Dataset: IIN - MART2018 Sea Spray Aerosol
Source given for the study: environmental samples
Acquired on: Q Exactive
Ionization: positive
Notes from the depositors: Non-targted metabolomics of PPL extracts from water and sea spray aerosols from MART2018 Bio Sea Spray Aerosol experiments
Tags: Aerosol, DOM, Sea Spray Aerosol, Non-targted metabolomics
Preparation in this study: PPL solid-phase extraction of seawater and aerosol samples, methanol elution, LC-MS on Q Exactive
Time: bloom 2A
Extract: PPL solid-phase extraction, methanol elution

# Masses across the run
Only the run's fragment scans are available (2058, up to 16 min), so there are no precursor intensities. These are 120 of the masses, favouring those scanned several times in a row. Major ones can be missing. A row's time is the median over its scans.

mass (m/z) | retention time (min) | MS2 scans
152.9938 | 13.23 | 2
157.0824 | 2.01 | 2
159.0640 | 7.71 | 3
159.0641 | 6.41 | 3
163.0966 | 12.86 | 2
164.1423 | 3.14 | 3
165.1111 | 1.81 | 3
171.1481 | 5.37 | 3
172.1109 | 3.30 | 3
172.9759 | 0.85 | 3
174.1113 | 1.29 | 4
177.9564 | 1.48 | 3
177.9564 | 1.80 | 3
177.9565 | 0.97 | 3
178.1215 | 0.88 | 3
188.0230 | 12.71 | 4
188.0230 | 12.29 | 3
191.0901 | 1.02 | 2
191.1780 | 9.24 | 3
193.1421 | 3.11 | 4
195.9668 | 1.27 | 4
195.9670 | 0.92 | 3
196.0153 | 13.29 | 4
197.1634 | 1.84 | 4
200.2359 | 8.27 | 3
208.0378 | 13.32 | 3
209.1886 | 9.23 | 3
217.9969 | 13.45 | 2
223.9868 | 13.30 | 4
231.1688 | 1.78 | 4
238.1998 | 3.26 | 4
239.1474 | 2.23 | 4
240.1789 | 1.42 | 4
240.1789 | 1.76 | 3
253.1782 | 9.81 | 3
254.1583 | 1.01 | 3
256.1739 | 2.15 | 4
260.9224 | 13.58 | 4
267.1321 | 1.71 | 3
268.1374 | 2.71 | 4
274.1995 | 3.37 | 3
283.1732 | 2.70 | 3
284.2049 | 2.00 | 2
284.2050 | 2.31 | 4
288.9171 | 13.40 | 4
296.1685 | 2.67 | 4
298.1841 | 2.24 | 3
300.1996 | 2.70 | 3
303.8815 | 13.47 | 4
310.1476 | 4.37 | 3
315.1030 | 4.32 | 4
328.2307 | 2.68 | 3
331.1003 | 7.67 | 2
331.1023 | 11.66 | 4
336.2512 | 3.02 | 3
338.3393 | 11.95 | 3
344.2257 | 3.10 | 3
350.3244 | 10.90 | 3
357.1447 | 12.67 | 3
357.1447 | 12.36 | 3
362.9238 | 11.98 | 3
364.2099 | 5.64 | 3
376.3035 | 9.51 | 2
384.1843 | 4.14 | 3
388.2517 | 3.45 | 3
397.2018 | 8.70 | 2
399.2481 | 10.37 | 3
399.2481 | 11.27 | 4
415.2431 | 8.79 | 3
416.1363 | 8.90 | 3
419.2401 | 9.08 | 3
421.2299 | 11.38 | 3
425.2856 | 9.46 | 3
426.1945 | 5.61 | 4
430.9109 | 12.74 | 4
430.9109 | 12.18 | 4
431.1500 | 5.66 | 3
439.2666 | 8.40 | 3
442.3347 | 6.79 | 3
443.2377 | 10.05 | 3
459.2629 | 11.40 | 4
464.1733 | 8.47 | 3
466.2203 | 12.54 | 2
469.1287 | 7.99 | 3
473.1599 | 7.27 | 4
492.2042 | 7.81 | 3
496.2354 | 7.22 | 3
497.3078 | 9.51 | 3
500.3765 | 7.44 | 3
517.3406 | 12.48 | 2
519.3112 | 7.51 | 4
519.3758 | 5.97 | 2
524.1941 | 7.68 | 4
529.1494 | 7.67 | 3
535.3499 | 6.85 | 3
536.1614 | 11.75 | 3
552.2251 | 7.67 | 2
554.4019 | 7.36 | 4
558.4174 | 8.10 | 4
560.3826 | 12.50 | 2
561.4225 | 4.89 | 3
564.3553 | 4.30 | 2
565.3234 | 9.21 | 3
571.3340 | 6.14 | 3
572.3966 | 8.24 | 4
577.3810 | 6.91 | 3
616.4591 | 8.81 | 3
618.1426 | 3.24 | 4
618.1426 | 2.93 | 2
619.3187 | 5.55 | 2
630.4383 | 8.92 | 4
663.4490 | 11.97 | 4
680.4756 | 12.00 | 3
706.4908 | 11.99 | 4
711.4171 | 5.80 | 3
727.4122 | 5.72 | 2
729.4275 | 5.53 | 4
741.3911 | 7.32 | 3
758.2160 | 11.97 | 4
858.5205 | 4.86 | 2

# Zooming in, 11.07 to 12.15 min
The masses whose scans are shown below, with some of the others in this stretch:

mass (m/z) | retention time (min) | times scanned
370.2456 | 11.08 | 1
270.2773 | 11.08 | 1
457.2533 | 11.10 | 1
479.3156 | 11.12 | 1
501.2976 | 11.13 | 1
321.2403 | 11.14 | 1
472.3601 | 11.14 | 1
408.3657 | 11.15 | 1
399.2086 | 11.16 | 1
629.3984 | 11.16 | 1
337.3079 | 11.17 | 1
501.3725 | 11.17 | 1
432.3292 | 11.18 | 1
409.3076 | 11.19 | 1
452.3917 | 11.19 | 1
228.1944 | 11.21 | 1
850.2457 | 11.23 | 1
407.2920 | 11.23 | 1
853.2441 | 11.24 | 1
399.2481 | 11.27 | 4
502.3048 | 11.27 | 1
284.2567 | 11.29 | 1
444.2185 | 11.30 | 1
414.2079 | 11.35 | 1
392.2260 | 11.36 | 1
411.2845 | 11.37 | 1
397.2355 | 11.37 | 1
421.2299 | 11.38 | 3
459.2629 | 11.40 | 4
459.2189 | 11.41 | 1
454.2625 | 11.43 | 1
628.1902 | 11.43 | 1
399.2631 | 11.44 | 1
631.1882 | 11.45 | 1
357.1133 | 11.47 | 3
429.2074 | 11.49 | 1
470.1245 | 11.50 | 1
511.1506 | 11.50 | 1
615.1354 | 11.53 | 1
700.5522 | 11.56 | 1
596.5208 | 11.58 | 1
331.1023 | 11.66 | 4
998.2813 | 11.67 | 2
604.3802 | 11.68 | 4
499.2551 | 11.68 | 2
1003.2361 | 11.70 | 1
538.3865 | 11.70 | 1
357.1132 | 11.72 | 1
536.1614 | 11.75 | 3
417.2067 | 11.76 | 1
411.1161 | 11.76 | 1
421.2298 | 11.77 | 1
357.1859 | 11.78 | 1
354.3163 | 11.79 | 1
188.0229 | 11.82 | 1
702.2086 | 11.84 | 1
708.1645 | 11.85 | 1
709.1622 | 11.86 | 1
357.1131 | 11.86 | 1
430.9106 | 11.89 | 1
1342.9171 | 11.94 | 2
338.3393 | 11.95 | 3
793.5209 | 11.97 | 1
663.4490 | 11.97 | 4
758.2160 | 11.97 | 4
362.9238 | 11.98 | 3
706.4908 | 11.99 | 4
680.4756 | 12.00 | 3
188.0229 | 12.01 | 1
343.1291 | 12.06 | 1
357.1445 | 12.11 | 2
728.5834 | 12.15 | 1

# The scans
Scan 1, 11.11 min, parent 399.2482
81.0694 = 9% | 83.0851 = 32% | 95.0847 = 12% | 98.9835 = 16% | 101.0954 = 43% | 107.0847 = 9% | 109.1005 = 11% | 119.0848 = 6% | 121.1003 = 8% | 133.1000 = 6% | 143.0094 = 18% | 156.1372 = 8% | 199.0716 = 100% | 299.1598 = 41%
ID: Assigned product ions: 199.0716 C6H16O5P+, 101.0954 C6H13O+. [M+H]+ of C18H39O7P: Tri(butoxyethyl)phosphate, CCCCOCCOP(=O)(OCCOCCCC)OCCOCCCC, or an isomer much like it. Likely class: Organic phosphoric acids and derivatives.
Structure candidates for C18H39O7P [M+H]+, most likely first: 50% Tri(butoxyethyl)phosphate, CCCCOCCOP(=O)(OCCOCCCC)OCCOCCCC; 50% none of these

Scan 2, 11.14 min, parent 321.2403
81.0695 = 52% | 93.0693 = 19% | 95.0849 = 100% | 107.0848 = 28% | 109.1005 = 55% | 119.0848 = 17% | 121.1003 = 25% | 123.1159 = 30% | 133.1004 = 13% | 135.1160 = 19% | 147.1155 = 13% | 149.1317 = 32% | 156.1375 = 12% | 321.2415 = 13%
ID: The ion is C20H33O3+. Likely class: Prenol lipids. This scan alone may not settle the call.

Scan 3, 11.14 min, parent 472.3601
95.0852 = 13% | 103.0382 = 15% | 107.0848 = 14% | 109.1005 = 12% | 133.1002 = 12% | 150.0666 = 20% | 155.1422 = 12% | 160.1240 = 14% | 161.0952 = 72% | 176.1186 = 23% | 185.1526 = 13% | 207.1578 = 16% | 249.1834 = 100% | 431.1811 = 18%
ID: Best ion formula, uncertain: C26H50NO6+. The call may need more than this one scan.

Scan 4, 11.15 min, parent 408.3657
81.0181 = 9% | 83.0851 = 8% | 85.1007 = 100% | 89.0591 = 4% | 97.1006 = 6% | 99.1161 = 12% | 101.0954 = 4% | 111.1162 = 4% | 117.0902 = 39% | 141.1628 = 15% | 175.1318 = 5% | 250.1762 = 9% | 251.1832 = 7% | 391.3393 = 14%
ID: Neutral losses: NH3 to 391.3393. Assigned ions: 141.1628 C10H21+, 117.0902 C6H13O2+, 85.1007 C6H13+. Best ion formula, uncertain: C22H50NO5+.
Structure candidates for C22H46O5 [M+NH4]+, most likely first: 14% CCCCCCCCCCOCC(C)OCC(C)OCC(C)OCC(C)O; 86% none of these

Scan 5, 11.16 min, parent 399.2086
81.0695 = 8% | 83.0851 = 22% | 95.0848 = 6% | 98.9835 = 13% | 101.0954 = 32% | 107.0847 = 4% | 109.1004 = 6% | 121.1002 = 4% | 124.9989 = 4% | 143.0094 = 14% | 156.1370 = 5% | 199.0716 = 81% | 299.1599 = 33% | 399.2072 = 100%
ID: Small ions: 109.1004 C8H13+, 101.0954 C6H13O+, 95.0848 C7H11+, 83.0851 C6H11+, 81.0695 C6H9+.

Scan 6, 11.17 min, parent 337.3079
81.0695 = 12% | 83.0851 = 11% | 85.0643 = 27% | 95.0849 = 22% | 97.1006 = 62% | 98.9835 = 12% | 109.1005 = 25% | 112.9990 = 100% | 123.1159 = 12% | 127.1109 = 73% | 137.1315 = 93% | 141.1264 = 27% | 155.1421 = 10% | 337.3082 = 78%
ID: Fragment formulas: 141.1264 C9H17O+, 137.1315 C10H17+, 127.1109 C8H15O+, 97.1006 C7H13+. The ion is C22H41O2+.

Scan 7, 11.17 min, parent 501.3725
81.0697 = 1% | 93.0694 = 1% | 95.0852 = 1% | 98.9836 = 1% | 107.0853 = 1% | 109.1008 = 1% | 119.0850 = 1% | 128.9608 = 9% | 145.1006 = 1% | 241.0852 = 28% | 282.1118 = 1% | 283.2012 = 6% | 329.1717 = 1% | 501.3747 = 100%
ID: Best ion formula, uncertain: C26H54NaO7+. Another ion of the same compound would help confirm this.

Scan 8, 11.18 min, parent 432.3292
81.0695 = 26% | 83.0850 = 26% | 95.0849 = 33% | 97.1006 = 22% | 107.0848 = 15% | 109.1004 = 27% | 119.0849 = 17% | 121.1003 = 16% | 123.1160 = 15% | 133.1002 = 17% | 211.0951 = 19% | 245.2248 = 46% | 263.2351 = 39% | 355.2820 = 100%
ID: Fragment formulas: 355.2820 C21H39O4+, 109.1004 C8H13+, 95.0849 C7H11+. [M+NH4]+ of C23H42O6; a weak lead is methyl 9,10-diacetyloxyoctadecanoate, CCCCCCCCC(OC(C)=O)C(CCCCCCCC(=O)OC)OC(C)=O or something close to it. Likely class: Fatty Acyls.
Structure candidates for C23H42O6 [M+NH4]+, most likely first: 37% methyl 9,10-diacetyloxyoctadecanoate, CCCCCCCCC(OC(C)=O)C(CCCCCCCC(=O)OC)OC(C)=O; 4% methyl 9,13-diacetyloxyoctadecanoate, CCCCCC(CCCC(CCCCCCCC(=O)OC)OC(C)=O)OC(C)=O; 59% none of these

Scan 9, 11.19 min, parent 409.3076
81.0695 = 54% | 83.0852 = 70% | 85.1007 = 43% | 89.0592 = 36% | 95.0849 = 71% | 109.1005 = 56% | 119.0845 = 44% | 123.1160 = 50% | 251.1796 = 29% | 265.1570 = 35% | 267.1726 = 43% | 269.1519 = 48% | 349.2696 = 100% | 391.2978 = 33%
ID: Neutral losses: H2O to 391.2978. The ion is C28H41O2+. This scan alone may not settle the call.

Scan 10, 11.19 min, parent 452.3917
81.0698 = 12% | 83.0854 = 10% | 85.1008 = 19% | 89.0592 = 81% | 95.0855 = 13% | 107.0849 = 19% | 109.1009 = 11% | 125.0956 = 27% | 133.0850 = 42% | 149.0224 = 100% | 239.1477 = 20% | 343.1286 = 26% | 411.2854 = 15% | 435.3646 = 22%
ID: Neutral losses: NH3 to 435.3646. Fragment formulas: 435.3646 C24H51O6+, 239.1477 C10H23O6+, 125.0956 C8H13O+, 107.0849 C8H11+, 95.0855 C7H11+, 85.1008 C6H13+. C24H54NO6+; most likely C24H50O6 as [M+NH4]+. No structure assigned.
Structure candidates for C24H50O6 [M+NH4]+, most likely first: 33% CCCCCCCCCCCCCCOCCOCCOCCOCCOCCO; 67% none of these

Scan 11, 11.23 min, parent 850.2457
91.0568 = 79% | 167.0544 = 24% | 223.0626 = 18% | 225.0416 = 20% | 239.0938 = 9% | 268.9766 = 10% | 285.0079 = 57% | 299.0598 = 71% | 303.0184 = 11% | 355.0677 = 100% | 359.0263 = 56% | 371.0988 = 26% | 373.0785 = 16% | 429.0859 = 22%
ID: Likely siloxane background ion.

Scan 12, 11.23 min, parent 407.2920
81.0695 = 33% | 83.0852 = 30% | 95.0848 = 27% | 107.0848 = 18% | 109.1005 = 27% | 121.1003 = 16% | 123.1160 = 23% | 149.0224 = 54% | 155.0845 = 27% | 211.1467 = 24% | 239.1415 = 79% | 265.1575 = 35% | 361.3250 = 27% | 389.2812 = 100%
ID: Neutral losses: H2O to 389.2812. Assigned ions: 389.2812 C28H37O+, 265.1575 C19H21O+, 239.1415 C17H19O+, 81.0695 C6H9+. Best ion formula, uncertain: C28H39O2+.

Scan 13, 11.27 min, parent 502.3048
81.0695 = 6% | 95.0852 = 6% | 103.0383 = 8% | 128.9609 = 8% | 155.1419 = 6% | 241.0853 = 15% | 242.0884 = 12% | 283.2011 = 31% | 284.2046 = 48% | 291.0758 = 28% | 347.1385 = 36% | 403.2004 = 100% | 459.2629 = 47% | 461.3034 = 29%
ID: Small ions: 155.1419 C10H19O+, 103.0383 C4H7O3+, 95.0852 C7H11+, 81.0695 C6H9+.

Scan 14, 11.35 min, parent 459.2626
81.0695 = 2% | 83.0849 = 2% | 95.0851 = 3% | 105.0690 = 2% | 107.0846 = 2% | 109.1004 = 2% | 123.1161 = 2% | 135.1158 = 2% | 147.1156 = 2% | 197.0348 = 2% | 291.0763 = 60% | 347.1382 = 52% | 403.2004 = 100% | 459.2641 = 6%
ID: Neutral losses: C4H8 to 403.2004. Assigned product ions: 403.2004 C23H32O4P+, 347.1382 C19H24O4P+, 291.0763 C15H16O4P+. Best ion formula, uncertain: C27H40O4P+.

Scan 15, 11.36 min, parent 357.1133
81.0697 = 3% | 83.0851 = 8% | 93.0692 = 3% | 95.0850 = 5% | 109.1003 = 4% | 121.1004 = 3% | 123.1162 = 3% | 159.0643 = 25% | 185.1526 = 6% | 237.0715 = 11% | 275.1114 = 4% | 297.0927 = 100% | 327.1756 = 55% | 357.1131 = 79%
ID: Assigned ions: 297.0927 C12H18NaO7+, 237.0715 C10H14NaO5+, 159.0643 C7H11O4+. C14H22NaO9+; most likely C14H22O9 as [M+Na]+. No structure assigned.
Structure candidates for C14H22O9 [M+Na]+, most likely first: 37% [2-acetyloxy-3-(2,3-diacetyloxypropoxy)propyl] acetate, CC(=O)OCC(COCC(COC(C)=O)OC(C)=O)OC(C)=O; 12% CC(=O)OCC(COC(C)=O)OC(COC(C)=O)COC(C)=O; 9% CC(=O)OCC(COC(C)=O)OCC(COC(C)=O)OC(C)=O; 3% CC(=O)OC(OC(C)=O)C(C)OC(C)C(OC(C)=O)OC(C)=O; 39% none of these

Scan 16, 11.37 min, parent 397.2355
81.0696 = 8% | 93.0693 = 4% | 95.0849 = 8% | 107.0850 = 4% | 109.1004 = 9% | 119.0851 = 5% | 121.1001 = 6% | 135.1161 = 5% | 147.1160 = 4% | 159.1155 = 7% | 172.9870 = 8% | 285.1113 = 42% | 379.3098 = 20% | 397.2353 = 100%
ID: Small ions: 159.1155 C12H15+, 121.1001 C9H13+, 109.1004 C8H13+, 95.0849 C7H11+, 81.0696 C6H9+.

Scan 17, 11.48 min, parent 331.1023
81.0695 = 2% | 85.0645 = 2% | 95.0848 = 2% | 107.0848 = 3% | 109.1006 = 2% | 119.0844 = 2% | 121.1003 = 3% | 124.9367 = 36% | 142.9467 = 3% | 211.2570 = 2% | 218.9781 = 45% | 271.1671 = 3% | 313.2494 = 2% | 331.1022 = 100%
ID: Small ions: 121.1003 C9H13+, 109.1006 C8H13+, 107.0848 C8H11+, 95.0848 C7H11+, 81.0695 C6H9+.

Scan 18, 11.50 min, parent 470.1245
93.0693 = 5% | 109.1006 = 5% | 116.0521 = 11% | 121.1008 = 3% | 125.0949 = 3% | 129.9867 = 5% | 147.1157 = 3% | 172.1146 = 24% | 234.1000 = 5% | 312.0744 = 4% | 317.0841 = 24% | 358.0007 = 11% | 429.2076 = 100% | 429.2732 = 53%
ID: Small ions: 109.1006 C8H13+, 93.0693 C7H9+.

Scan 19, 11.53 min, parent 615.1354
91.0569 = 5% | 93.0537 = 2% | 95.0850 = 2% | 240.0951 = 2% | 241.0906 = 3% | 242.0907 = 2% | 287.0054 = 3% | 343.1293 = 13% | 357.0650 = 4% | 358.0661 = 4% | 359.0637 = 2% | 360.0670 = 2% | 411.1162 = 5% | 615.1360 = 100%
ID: Small ions: 95.0850 C7H11+, 93.0537 C3H9O3+.

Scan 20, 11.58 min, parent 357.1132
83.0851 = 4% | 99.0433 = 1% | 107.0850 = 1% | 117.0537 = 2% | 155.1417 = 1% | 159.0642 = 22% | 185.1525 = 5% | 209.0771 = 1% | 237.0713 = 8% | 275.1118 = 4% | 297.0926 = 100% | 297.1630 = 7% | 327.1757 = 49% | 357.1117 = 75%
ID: Fragment formulas: 297.0926 C12H18NaO7+, 237.0713 C10H14NaO5+, 159.0642 C7H11O4+. C14H22NaO9+; most likely C14H22O9 as [M+Na]+. No structure assigned.
Structure candidates for C14H22O9 [M+Na]+, most likely first: 37% [2-acetyloxy-3-(2,3-diacetyloxypropoxy)propyl] acetate, CC(=O)OCC(COCC(COC(C)=O)OC(C)=O)OC(C)=O; 12% CC(=O)OCC(COC(C)=O)OC(COC(C)=O)COC(C)=O; 9% CC(=O)OCC(COC(C)=O)OCC(COC(C)=O)OC(C)=O; 3% CC(=O)OC(OC(C)=O)C(C)OC(C)C(OC(C)=O)OC(C)=O; 39% none of these

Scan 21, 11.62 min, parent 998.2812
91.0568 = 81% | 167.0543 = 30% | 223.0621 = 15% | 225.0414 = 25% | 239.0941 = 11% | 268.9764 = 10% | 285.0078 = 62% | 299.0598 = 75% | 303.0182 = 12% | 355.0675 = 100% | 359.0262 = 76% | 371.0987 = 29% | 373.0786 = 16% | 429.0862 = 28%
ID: Likely siloxane background ion.

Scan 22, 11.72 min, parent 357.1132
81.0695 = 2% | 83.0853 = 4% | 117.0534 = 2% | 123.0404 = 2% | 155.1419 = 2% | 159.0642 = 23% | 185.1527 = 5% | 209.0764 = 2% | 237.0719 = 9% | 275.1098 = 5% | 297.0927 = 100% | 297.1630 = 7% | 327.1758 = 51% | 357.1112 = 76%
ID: Assigned ions: 297.0927 C12H18NaO7+, 237.0719 C10H14NaO5+, 185.1527 C11H21O2+, 159.0642 C7H11O4+. C14H22NaO9+; most likely C14H22O9 as [M+Na]+. No structure assigned.
Structure candidates for C14H22O9 [M+Na]+, most likely first: 37% [2-acetyloxy-3-(2,3-diacetyloxypropoxy)propyl] acetate, CC(=O)OCC(COCC(COC(C)=O)OC(C)=O)OC(C)=O; 12% CC(=O)OCC(COC(C)=O)OC(COC(C)=O)COC(C)=O; 9% CC(=O)OCC(COC(C)=O)OCC(COC(C)=O)OC(C)=O; 3% CC(=O)OC(OC(C)=O)C(C)OC(C)C(OC(C)=O)OC(C)=O; 39% none of these

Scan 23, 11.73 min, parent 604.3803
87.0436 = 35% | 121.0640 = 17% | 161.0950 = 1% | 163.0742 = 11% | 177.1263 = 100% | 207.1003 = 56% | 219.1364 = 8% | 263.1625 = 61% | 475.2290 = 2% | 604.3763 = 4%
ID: Peaks explained: 263.1625 C16H23O3+, 207.1003 C12H15O3+, 177.1263 C12H17O+. The ion is C34H54NO8+. Likely class: Benzene and substituted derivatives.

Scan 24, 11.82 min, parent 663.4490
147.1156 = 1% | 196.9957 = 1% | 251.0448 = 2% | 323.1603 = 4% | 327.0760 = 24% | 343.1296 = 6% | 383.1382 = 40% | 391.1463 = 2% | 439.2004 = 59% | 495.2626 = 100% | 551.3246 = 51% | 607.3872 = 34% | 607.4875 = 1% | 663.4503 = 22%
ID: Fragments: 495.2626 C30H40O4P+, 439.2004 C26H32O4P+. [M+H]+ of Tris(2,4-di-tert-butylphenyl)phosphate (C42H63O4P); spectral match. CC(C)(C)c1ccc(OP(=O)(Oc2ccc(C(C)(C)C)cc2C(C)(C)C)Oc2ccc(C(C)(C)C)cc2C(C)(C)C)c(C(C)(C)C)c1. Class: Organic phosphoric acids and derivatives.

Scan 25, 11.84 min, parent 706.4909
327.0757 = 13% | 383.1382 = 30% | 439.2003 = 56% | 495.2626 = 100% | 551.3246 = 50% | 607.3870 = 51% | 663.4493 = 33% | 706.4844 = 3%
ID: Formula candidates: C44H69NO4P+ 0.13.

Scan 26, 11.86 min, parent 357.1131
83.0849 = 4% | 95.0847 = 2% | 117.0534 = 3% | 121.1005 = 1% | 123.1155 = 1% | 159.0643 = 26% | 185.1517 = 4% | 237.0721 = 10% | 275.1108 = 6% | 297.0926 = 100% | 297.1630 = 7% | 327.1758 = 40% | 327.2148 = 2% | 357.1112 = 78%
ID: Fragment formulas: 297.0926 C12H18NaO7+, 159.0643 C7H11O4+. C14H22NaO9+; most likely C14H22O9 as [M+Na]+. No structure assigned.
Structure candidates for C14H22O9 [M+Na]+, most likely first: 37% [2-acetyloxy-3-(2,3-diacetyloxypropoxy)propyl] acetate, CC(=O)OCC(COCC(COC(C)=O)OC(C)=O)OC(C)=O; 12% CC(=O)OCC(COC(C)=O)OC(COC(C)=O)COC(C)=O; 9% CC(=O)OCC(COC(C)=O)OCC(COC(C)=O)OC(C)=O; 3% CC(=O)OC(OC(C)=O)C(C)OC(C)C(OC(C)=O)OC(C)=O; 39% none of these

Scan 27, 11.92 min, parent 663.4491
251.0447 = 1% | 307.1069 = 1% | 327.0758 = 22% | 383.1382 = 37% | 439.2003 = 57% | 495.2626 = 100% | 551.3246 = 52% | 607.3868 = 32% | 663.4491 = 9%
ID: Peaks explained: 495.2626 C30H40O4P+, 439.2003 C26H32O4P+. Neutral formula C42H63O4P ([M+H]+); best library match Tris(2,4-di-tert-butylphenyl)phosphate, SMILES C(C)(C)(C)c1ccc(OP(=O)(Oc2ccc(C(C)(C)C)cc2C(C)(C)C)Oc2ccc(C(C)(C)C)cc2C(C)(C)C)c(C(C)(C)C)c1. A positional isomer or stereoisomer could give the same spectrum. Compound class: Organic acids and derivatives > Organic phosphoric acids and derivatives.

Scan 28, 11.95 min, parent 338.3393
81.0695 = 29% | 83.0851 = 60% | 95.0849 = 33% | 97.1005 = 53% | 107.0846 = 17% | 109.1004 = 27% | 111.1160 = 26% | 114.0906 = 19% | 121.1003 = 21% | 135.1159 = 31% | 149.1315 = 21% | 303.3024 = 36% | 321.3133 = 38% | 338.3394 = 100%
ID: Peaks explained: 321.3133 C22H41O+, 303.3024 C22H39+, 135.1159 C10H15+, 97.1005 C7H13+, 95.0849 C7H11+, 83.0851 C6H11+. C22H44NO+; most likely C22H43NO as [M+H]+. No structure assigned. Likely class: Fatty Acyls.

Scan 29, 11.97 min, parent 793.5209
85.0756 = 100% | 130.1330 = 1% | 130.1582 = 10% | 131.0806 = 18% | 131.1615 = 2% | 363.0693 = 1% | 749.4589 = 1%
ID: Small ions: 131.0806 C5H11N2O2+, 130.1582 C8H20N+, 85.0756 C4H9N2+.

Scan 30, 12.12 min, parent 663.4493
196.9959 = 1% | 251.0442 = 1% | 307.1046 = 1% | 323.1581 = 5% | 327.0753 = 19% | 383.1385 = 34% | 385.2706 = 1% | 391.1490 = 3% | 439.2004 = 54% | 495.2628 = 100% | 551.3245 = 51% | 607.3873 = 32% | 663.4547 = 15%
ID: Assigned product ions: 551.3245 C34H48O4P+, 495.2628 C30H40O4P+, 439.2004 C26H32O4P+, 383.1385 C22H24O4P+. Level 2: Tris(2,4-di-tert-butylphenyl)phosphate | C42H63O4P | [M+H]+ | CC(C)(C)c1ccc(OP(=O)(Oc2ccc(C(C)(C)C)cc2C(C)(C)C)Oc2ccc(C(C)(C)C)cc2C(C)(C)C)c(C(C)(C)C)c1. Class: Organic acids and derivatives > Organic phosphoric acids and derivatives.

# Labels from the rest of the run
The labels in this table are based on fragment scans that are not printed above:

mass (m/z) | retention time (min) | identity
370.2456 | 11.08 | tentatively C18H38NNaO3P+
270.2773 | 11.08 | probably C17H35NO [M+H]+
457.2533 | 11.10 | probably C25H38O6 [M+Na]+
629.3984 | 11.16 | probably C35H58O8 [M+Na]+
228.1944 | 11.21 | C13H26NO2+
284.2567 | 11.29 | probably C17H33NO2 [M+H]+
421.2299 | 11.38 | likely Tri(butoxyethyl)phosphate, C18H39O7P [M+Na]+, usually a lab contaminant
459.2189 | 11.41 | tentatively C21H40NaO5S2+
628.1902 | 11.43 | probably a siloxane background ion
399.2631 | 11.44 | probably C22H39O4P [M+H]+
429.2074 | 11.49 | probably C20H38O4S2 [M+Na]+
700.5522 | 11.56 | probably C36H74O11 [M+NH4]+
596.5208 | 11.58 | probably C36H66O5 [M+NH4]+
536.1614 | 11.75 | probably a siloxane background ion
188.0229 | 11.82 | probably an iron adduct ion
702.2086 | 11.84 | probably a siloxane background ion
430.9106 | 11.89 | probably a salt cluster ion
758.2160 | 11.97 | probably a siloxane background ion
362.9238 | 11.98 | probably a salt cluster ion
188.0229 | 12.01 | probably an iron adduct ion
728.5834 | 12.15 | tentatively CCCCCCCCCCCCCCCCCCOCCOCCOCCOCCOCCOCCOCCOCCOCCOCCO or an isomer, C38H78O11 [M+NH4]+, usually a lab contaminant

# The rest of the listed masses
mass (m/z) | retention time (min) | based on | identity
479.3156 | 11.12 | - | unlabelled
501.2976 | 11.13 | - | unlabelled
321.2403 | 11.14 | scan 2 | probably C20H33O3+
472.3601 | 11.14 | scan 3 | tentatively C26H50NO6+
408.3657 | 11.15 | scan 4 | tentatively C22H50NO5+
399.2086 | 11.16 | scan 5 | unlabelled
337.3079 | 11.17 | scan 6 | C22H41O2+
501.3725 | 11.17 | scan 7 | tentatively C26H54NaO7+
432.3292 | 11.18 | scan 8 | tentatively methyl 9,10-diacetyloxyoctadecanoate or an isomer, C23H42O6 [M+NH4]+
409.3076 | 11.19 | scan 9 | probably C28H41O2+
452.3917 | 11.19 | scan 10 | probably C24H50O6 [M+NH4]+
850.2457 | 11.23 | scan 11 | probably a siloxane background ion
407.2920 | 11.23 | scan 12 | tentatively C28H39O2+
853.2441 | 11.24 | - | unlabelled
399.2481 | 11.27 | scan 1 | Tri(butoxyethyl)phosphate or an isomer, C18H39O7P [M+H]+, usually a lab contaminant
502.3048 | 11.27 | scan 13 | unlabelled
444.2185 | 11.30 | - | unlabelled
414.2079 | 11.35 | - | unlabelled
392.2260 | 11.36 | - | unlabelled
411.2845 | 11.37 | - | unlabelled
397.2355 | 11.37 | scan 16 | unlabelled
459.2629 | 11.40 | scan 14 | tentatively C27H40O4P+
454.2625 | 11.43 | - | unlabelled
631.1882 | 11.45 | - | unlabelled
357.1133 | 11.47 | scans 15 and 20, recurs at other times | probably C14H22O9 [M+Na]+ (perhaps background, or a peak's tail)
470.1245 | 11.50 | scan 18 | unlabelled
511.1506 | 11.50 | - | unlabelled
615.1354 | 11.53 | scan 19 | unlabelled
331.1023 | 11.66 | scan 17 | unlabelled
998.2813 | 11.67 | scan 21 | probably a siloxane background ion
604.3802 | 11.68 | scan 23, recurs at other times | C34H54NO8+ (perhaps background, or a peak's tail)
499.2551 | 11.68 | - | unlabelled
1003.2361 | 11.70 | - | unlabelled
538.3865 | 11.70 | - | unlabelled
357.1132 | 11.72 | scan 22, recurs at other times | probably C14H22O9 [M+Na]+ (perhaps background, or a peak's tail)
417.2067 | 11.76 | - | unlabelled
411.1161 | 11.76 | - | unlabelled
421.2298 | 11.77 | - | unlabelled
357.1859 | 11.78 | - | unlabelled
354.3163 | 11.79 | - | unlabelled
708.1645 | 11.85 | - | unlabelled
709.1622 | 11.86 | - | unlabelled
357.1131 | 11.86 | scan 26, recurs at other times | probably C14H22O9 [M+Na]+ (perhaps background, or a peak's tail)
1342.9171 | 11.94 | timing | probably [2M+NH4]+ of the molecule that gives 663.4490 (putatively Tris(2,4-di-tert-butylphenyl)phosphate), usually a lab contaminant
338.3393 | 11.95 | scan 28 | probably C22H43NO [M+H]+
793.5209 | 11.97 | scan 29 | unlabelled
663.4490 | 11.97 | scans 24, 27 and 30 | putatively Tris(2,4-di-tert-butylphenyl)phosphate, C42H63O4P [M+H]+, usually a lab contaminant
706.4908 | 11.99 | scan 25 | unlabelled
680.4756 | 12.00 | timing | probably [M+NH4]+ of the molecule that gives 663.4490 (putatively Tris(2,4-di-tert-butylphenyl)phosphate), usually a lab contaminant
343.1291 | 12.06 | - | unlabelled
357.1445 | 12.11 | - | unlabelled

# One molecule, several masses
- At 11.97 min, 3 masses probably come from one molecule, putatively Tris(2,4-di-tert-butylphenyl)phosphate (C42H63O4P), usually a lab contaminant: 663.4490 [M+H]+, 680.4756 [M+NH4]+ and 1342.9171 [2M+NH4]+.